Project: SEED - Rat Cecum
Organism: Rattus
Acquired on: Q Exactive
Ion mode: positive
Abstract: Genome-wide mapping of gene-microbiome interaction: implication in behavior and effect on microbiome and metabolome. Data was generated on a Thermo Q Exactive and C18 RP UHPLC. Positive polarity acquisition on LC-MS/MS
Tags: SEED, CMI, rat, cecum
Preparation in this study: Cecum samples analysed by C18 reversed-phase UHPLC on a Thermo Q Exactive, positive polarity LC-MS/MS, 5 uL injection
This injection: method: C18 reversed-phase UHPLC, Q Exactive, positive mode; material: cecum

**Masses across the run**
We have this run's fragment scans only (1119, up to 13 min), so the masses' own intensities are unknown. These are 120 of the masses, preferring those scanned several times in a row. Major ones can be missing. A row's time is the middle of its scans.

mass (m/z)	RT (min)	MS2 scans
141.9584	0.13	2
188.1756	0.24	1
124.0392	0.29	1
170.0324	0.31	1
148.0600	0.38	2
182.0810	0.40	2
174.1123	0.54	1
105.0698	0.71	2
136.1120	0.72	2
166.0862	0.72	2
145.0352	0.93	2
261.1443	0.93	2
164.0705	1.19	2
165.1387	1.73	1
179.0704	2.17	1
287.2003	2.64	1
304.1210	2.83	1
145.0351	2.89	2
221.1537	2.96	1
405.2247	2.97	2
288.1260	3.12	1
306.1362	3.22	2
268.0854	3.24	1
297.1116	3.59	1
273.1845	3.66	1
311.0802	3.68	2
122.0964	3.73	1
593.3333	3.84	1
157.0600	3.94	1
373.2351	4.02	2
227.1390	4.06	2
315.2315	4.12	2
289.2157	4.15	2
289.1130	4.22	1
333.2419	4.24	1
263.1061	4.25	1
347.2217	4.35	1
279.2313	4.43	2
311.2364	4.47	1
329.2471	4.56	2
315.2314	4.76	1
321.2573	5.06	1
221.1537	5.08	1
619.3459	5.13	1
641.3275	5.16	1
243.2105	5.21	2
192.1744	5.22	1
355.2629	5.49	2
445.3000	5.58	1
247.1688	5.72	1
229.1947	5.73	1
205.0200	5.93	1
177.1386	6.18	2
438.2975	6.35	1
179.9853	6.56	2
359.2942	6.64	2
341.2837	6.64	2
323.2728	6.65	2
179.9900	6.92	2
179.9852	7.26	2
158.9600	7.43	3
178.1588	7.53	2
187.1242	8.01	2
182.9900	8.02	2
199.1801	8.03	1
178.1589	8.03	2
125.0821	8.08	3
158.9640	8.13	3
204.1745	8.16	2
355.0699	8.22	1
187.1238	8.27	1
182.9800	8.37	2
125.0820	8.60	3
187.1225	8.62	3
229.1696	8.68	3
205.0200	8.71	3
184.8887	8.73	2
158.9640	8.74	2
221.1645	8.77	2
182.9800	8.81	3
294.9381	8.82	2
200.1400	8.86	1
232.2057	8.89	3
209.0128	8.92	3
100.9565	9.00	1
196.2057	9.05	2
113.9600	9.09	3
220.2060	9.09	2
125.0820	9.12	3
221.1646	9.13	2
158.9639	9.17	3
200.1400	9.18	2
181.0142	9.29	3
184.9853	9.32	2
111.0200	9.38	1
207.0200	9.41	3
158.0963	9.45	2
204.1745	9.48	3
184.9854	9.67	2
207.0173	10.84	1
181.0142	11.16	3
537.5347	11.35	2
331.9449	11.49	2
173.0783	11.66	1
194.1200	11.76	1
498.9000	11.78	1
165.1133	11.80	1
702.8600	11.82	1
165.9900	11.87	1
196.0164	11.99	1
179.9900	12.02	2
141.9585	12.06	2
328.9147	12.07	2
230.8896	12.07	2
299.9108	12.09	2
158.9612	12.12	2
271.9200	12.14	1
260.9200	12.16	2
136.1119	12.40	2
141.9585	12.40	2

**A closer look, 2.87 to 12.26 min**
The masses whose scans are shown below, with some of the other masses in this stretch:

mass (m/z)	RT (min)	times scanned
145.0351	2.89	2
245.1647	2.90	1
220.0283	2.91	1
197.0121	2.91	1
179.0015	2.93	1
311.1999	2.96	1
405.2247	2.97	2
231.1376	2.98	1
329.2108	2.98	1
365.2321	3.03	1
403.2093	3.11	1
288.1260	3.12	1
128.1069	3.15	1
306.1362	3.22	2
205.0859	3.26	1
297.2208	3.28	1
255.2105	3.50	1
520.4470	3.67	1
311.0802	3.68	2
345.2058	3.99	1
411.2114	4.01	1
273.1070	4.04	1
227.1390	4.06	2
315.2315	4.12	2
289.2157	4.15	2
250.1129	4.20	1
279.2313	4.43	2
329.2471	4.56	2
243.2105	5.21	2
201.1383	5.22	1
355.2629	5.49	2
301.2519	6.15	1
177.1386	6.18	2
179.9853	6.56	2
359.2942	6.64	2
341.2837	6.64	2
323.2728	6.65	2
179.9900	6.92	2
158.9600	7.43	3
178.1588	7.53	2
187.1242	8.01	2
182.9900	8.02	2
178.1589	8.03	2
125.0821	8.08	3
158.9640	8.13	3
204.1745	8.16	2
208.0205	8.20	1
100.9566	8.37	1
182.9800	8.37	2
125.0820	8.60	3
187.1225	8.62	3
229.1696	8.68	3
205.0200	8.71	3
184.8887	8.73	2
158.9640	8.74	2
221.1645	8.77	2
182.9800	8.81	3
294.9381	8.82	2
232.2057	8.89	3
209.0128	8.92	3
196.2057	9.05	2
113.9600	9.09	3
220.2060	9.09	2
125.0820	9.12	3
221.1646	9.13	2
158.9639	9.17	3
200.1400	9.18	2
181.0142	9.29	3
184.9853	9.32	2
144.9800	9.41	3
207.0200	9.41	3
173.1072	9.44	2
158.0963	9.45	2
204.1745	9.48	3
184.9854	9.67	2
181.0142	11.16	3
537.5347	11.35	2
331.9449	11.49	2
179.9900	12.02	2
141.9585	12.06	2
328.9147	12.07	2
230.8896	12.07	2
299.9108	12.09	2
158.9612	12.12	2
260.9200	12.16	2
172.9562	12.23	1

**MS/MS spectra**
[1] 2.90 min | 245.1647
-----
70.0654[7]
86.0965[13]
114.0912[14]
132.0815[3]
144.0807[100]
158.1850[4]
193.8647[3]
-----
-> Likely formula C15H20N2O ([M+H]+, ion C15H21N2O+). Class: Indoles and derivatives.
Peaks:
144.0807: C10H10N+
114.0912: C6H12NO+
86.0965: C5H12N+
70.0654: C4H8N+

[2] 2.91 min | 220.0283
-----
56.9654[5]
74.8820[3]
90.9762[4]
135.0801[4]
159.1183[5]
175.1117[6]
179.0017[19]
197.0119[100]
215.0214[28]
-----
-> Likely metal adduct ion.

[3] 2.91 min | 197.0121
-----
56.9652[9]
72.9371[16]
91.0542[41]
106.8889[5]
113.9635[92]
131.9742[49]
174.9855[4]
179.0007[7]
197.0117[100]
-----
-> Reads as iron adduct ion (FeC5H9N4O+).

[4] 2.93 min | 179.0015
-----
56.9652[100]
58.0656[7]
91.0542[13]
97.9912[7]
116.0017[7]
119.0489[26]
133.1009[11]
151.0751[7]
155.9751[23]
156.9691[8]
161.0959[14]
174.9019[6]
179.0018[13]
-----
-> Reads as calcium adduct ion (CaC7H7O3+).

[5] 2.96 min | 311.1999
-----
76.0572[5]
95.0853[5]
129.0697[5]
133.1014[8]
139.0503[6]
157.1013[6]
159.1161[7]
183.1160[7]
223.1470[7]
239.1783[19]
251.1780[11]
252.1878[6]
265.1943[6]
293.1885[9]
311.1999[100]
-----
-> Composition C21H27O2+; not identified further.
Ranked candidates for C21H30O4 [M+H-2H2O]+:
8% CC12CCC=CC1=CCC1C2C(O)CC2(C)C1CCC2(O)C(=O)CO
4% CC1=C(C=CC2=CCCC3(C)C2CCC3(O)C(=O)CO)CC(O)CC1
4% CC12CCC(O)CC1=CCC1C2CCC2(C)C1CC1OC12C(=O)CO
84% not listed
Peaks:
311.1999: precursor
265.1943: C20H25+ loss of CH2O2
252.1878: C19H24+•
239.1783: C18H23+ loss of C3H4O2
223.1470: C17H19+ loss of C4H8O2
183.1160: C14H15+
159.1161: C12H15+
157.1013: C12H13+
133.1014: C10H13+
129.0697: C10H9+
95.0853: C7H11+

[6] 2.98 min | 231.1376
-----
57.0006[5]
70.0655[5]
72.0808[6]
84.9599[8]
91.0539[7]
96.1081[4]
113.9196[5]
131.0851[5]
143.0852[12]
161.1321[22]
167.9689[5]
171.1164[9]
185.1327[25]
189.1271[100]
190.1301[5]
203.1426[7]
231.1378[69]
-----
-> Composition C15H19O2+; not identified further.
Peaks:
231.1378: precursor
203.1426: C14H19O+ loss of CO
189.1271: C13H17O+ loss of C2H2O
185.1327: C14H17+ loss of CH2O2
171.1164: C13H15+ loss of C2H4O2
161.1321: C12H17+ loss of C3H2O2
143.0852: C11H11+ loss of C4H8O2
131.0851: C10H11+
91.0539: C7H7+

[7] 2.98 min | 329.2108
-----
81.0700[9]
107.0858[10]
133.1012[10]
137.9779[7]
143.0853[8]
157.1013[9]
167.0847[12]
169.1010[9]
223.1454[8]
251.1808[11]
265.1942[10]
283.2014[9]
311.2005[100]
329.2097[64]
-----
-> Composition C21H29O3+; not identified further.
Peaks:
329.2097: precursor
311.2005: C21H27O2+ loss of H2O
265.1942: C20H25+ loss of CH2O2 + H2O
169.1010: C13H13+
167.0847: C13H11+
157.1013: C12H13+
143.0853: C11H11+
133.1012: C10H13+
107.0858: C8H11+
81.0700: C6H9+

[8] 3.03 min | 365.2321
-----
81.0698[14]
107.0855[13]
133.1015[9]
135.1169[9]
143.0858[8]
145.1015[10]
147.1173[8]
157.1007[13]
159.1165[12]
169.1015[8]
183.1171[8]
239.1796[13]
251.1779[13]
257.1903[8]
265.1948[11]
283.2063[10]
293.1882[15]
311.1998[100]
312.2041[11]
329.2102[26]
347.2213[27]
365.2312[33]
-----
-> Level 3: related to the [M+H]+ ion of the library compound, CC(CCC(=O)O)C1CCC2C3C(=O)C(O)C4CC(O)CCC4(C)C3CCC12C, with -C3H6 (-42.0470 Da). So [M+H]+ of C21H32O5. The scaffold is a hypothesis.
Peaks:
365.2312: precursor
347.2213: C21H31O4+ loss of H2O
329.2102: C21H29O3+ loss of 2 H2O
311.1998: C21H27O2+ loss of 3 H2O
283.2063: C20H27O+
265.1948: C20H25+
239.1796: C18H23+
183.1171: C14H15+
169.1015: C13H13+
159.1165: C12H15+
157.1007: C12H13+
147.1173: C11H15+
145.1015: C11H13+
143.0858: C11H11+
135.1169: C10H15+
133.1015: C10H13+
107.0855: C8H11+
81.0698: C6H9+

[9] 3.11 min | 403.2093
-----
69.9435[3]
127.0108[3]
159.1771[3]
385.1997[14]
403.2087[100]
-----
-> Tentative composition C21H32NaO6+.

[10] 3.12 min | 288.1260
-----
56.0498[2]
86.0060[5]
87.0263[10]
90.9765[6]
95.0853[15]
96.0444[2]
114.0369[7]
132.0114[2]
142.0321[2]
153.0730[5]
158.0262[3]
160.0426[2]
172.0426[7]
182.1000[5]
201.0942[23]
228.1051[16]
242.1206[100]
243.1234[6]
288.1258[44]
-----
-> Composition C13H22NO4S+; not identified further. Class: Carboxylic acids and derivatives.
Peaks:
288.1258: precursor
242.1206: C12H20NO2S+ loss of CH2O2
228.1051: C11H18NO2S+ loss of C2H4O2
201.0942: C10H17O2S+ loss of C3H5NO2
182.1000: C10H16NS+
172.0426: C7H10NO2S+
153.0730: C9H13S+
114.0369: C5H8NS+
95.0853: C7H11+
87.0263: C4H7S+
86.0060: C3H4NS+

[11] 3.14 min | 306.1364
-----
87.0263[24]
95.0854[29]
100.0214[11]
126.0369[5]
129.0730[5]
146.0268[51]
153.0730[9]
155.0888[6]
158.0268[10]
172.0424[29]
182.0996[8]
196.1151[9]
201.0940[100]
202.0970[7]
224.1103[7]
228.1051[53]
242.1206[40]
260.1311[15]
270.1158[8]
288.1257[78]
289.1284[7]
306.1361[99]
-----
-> Likely formula C13H23NO5S ([M+H]+, ion C13H24NO5S+).
Peaks:
306.1361: precursor
288.1257: C13H22NO4S+ loss of H2O
270.1158: C13H20NO3S+ loss of 2 H2O
260.1311: C12H22NO3S+ loss of CH2O2
242.1206: C12H20NO2S+ loss of CH2O2 + H2O
228.1051: C11H18NO2S+ loss of C2H6O3
224.1103: C12H18NOS+
201.0940: C10H17O2S+
196.1151: C11H18NS+
182.0996: C10H16NS+
172.0424: C7H10NO2S+
158.0268: C6H8NO2S+
155.0888: C9H15S+
153.0730: C9H13S+
146.0268: C5H8NO2S+
129.0730: C7H13S+
126.0369: C6H8NS+
100.0214: C4H6NS+
95.0854: C7H11+
87.0263: C4H7S+

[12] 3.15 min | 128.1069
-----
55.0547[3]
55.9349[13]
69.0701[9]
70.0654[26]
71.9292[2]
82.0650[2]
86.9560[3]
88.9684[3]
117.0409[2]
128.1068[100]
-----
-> Composition C7H14NO+; not identified further.
Peaks:
128.1068: precursor
82.0650: C5H8N+ loss of C2H6O
70.0654: C4H8N+ loss of C3H6O
69.0701: C5H9+ loss of C2H5NO
55.0547: C4H7+ loss of C3H7NO

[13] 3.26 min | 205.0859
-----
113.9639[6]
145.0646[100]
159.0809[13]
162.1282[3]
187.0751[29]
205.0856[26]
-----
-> Composition C12H13O3+; not identified further.
Peaks:
205.0856: precursor
187.0751: C12H11O2+ loss of H2O
159.0809: C11H11O+ loss of CH2O2
145.0646: C10H9O+ loss of C2H4O2

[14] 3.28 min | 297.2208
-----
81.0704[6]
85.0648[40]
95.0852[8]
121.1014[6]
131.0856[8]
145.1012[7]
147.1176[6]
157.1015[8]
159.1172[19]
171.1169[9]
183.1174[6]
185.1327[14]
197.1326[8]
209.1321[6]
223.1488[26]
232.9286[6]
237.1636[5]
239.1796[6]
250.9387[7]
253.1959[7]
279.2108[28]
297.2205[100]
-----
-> Composition C21H29O+; not identified further.
Peaks:
297.2205: precursor
279.2108: C21H27+ loss of H2O
239.1796: C18H23+ loss of C3H6O
237.1636: C18H21+ loss of C3H8O
223.1488: C17H19+ loss of C4H10O
209.1321: C16H17+ loss of C5H12O
197.1326: C15H17+
185.1327: C14H17+
183.1174: C14H15+
171.1169: C13H15+
159.1172: C12H15+
157.1015: C12H13+
147.1176: C11H15+
145.1012: C11H13+
131.0856: C10H11+
121.1014: C9H13+
95.0852: C7H11+
85.0648: C5H9O+
81.0704: C6H9+

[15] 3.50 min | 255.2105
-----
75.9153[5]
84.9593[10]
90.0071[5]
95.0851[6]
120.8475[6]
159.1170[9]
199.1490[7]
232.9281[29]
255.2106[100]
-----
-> Composition C19H27+; not identified further. This scan alone may not settle the call.

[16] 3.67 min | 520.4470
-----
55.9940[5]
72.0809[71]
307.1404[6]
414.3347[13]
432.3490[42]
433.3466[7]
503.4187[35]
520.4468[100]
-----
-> Likely formula C31H57N3O3 ([M+H]+, ion C31H58N3O3+).

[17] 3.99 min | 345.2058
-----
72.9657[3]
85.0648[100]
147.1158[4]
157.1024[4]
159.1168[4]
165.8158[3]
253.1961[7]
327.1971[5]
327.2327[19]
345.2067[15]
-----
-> Tentative composition C21H29O4+.
Ranked candidates for C21H28O4 [M+H]+:
11% CC(=O)C1CCC2C3C(O)CC4=CC(=O)CCC4(C)C3C(=O)CC12C
7% CC(=O)C1CCC2C3CCC45OC4C(=O)CCC5(C)C3C(=O)CC12C
6% CC(=O)C1CCC2C3CCC4=CC(=O)CC(O)C4(C)C3C(=O)CC12C
76% not listed
Peaks:
345.2067: precursor
159.1168: C12H15+
147.1158: C11H15+
85.0648: C5H9O+

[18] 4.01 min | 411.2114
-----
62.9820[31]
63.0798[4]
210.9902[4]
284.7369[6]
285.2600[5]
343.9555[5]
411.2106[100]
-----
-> Tentative composition C24H31N2O2S+. This scan alone may not settle the call.

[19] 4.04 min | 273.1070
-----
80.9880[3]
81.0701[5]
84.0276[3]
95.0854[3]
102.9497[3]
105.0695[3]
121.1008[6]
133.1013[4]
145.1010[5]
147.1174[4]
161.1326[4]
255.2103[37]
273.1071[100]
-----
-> Low-mass fragments fit 145.1010 C11H13+, 133.1013 C10H13+, 121.1008 C9H13+, 105.0695 C8H9+, 95.0854 C7H11+, 81.0701 C6H9+.

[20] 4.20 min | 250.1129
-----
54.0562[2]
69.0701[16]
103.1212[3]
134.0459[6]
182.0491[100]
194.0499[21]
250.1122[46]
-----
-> Likely N-(3-methylbut-2-enyl)-2-methylsulfanyl-7H-purin-6-amine, CSc1nc(NCC=C(C)C)c2[nH]cnc2n1 (C11H15N5S, [M+H]+).
Ranked candidates for C11H15N5S [M+H]+:
74% N-(3-methylbut-2-enyl)-2-methylsulfanyl-7H-purin-6-amine, CSc1nc(NCC=C(C)C)c2[nH]cnc2n1
26% not listed
Peaks:
250.1122: precursor
194.0499: C7H8N5S+ (*CNc1nc(SC)nc2nc[nH]c12)
182.0491: C6H8N5S+ (*Nc1nc(SC)nc2nc[nH]c12)
134.0459: C5H4N5+
69.0701: C5H9+ (*CC=C(C)C)

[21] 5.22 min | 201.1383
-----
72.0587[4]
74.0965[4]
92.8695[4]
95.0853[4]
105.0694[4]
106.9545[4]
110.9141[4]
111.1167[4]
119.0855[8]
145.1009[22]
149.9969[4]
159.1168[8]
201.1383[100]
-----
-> Likely formula C13H16N2 ([M+H]+, ion C13H17N2+).
Peaks:
201.1383: precursor
159.1168: C12H15+ loss of CH2N2
145.1009: C11H13+ loss of C2H4N2
119.0855: C9H11+ loss of C4H6N2
105.0694: C8H9+ loss of C5H8N2
95.0853: C7H11+
74.0965: C4H12N+

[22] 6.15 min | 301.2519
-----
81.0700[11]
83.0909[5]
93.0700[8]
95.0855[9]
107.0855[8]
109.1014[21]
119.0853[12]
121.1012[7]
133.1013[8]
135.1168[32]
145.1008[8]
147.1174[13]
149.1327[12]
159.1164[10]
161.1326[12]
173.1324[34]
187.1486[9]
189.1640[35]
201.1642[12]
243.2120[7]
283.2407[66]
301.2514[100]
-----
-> Composition C21H33O+; not identified further.
Peaks:
301.2514: precursor
201.1642: C15H21+
189.1640: C14H21+
187.1486: C14H19+
173.1324: C13H17+
161.1326: C12H17+
159.1164: C12H15+
149.1327: C11H17+
147.1174: C11H15+
145.1008: C11H13+
135.1168: C10H15+
133.1013: C10H13+
121.1012: C9H13+
119.0853: C9H11+
109.1014: C8H13+
107.0855: C8H11+
95.0855: C7H11+
93.0700: C7H9+
81.0700: C6H9+

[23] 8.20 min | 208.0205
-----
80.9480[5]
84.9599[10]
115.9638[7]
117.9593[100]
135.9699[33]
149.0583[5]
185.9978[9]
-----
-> Likely inorganic or metal-containing ion.

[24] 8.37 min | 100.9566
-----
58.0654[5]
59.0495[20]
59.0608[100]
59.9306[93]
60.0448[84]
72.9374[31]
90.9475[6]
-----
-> Unknown.

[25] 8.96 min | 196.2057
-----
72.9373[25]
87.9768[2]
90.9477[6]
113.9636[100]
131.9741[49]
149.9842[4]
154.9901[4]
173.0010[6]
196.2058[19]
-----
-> Likely inorganic or metal-containing ion.

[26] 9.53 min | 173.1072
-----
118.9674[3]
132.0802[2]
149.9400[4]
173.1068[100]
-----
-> Tentative composition C11H13N2+. This scan alone may not settle the call.

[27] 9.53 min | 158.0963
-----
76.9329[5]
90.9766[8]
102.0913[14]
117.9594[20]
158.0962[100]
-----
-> Likely inorganic or metal-containing ion. This scan alone may not settle the call.

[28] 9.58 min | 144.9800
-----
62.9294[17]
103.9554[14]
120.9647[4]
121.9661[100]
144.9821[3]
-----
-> Likely inorganic or metal-containing ion. This scan alone may not settle the call.

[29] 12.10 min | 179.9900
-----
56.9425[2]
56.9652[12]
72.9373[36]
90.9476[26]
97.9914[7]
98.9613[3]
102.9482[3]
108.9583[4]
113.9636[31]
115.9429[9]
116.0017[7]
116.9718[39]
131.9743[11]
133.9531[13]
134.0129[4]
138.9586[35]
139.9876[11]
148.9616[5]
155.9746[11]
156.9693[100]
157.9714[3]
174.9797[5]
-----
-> Likely inorganic or metal-containing ion.

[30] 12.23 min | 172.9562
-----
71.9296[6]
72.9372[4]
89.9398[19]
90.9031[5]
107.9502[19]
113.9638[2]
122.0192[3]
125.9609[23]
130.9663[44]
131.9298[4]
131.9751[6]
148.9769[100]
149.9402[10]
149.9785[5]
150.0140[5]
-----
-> Likely inorganic or metal-containing ion.

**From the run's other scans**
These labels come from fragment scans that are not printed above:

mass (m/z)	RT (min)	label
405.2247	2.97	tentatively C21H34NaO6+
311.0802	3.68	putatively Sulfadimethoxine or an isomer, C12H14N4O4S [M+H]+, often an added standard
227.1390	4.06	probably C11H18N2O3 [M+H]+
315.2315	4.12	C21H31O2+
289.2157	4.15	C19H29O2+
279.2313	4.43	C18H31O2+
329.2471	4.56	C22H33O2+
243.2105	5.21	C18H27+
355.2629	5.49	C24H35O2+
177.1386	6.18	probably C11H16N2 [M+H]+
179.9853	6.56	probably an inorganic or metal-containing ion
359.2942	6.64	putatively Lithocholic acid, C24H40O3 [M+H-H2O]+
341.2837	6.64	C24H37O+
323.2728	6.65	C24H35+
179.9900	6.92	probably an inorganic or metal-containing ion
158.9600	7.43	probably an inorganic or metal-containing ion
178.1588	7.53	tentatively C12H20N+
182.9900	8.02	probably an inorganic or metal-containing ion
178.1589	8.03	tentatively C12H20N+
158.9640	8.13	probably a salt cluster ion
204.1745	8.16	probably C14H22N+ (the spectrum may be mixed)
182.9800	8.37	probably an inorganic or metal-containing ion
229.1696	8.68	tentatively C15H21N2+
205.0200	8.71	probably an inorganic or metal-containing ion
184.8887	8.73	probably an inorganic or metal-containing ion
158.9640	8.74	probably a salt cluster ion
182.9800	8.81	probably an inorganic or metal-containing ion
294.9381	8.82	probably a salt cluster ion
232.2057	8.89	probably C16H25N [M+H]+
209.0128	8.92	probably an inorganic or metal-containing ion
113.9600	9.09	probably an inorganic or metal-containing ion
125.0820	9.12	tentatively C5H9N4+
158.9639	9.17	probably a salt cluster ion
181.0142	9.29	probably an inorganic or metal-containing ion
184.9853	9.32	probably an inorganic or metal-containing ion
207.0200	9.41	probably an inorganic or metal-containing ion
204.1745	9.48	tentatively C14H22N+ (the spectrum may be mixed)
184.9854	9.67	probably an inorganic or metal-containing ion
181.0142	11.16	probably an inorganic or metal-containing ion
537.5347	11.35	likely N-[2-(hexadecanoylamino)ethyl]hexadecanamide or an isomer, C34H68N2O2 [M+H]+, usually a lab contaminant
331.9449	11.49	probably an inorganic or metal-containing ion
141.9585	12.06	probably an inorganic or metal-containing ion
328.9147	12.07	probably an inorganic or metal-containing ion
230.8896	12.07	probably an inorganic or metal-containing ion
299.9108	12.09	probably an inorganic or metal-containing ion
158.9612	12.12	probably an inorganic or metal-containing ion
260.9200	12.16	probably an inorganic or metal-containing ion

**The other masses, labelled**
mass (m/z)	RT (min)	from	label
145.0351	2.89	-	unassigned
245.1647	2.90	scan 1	probably C15H20N2O [M+H]+
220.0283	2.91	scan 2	probably a metal adduct ion
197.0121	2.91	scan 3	probably an iron adduct ion
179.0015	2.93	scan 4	probably a calcium adduct ion
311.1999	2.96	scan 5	C21H27O2+
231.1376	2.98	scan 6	C15H19O2+
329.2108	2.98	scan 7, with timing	probably [M+H-2H2O]+ of the molecule that gives 365.2321 (C21H32O5)
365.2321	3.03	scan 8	probably C21H32O5 [M+H]+
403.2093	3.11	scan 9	tentatively C21H32NaO6+
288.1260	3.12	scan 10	C13H22NO4S+
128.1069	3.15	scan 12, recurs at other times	C7H14NO+ (perhaps background, or a peak's tail)
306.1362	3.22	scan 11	probably C13H23NO5S [M+H]+
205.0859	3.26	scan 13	C12H13O3+
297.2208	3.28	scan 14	C21H29O+
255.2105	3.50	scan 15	probably C19H27+
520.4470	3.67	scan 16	probably C31H57N3O3 [M+H]+
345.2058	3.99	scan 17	tentatively C21H29O4+
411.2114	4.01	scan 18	tentatively C24H31N2O2S+
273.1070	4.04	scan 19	unassigned
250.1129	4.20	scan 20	likely N-(3-methylbut-2-enyl)-2-methylsulfanyl-7H-purin-6-amine, C11H15N5S [M+H]+
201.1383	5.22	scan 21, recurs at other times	probably C13H16N2 [M+H]+ (perhaps background, or a peak's tail)
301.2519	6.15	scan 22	C21H33O+
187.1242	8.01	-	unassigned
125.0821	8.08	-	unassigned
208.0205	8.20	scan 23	probably an inorganic or metal-containing ion
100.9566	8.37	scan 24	unassigned
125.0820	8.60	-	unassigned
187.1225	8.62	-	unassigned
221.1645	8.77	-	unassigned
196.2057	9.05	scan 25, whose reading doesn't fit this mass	unassigned
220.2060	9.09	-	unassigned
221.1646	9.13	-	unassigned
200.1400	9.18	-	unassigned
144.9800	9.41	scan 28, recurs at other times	probably an inorganic or metal-containing ion (perhaps background, or a peak's tail)
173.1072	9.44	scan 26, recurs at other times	tentatively C11H13N2+ (perhaps background, or a peak's tail)
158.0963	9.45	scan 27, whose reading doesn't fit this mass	unassigned
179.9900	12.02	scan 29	probably an inorganic or metal-containing ion
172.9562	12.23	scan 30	probably an inorganic or metal-containing ion

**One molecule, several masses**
- At 3.03 min, 2 masses probably come from one molecule, C21H32O5: 365.2321 [M+H]+ and 329.2108 [M+H-2H2O]+.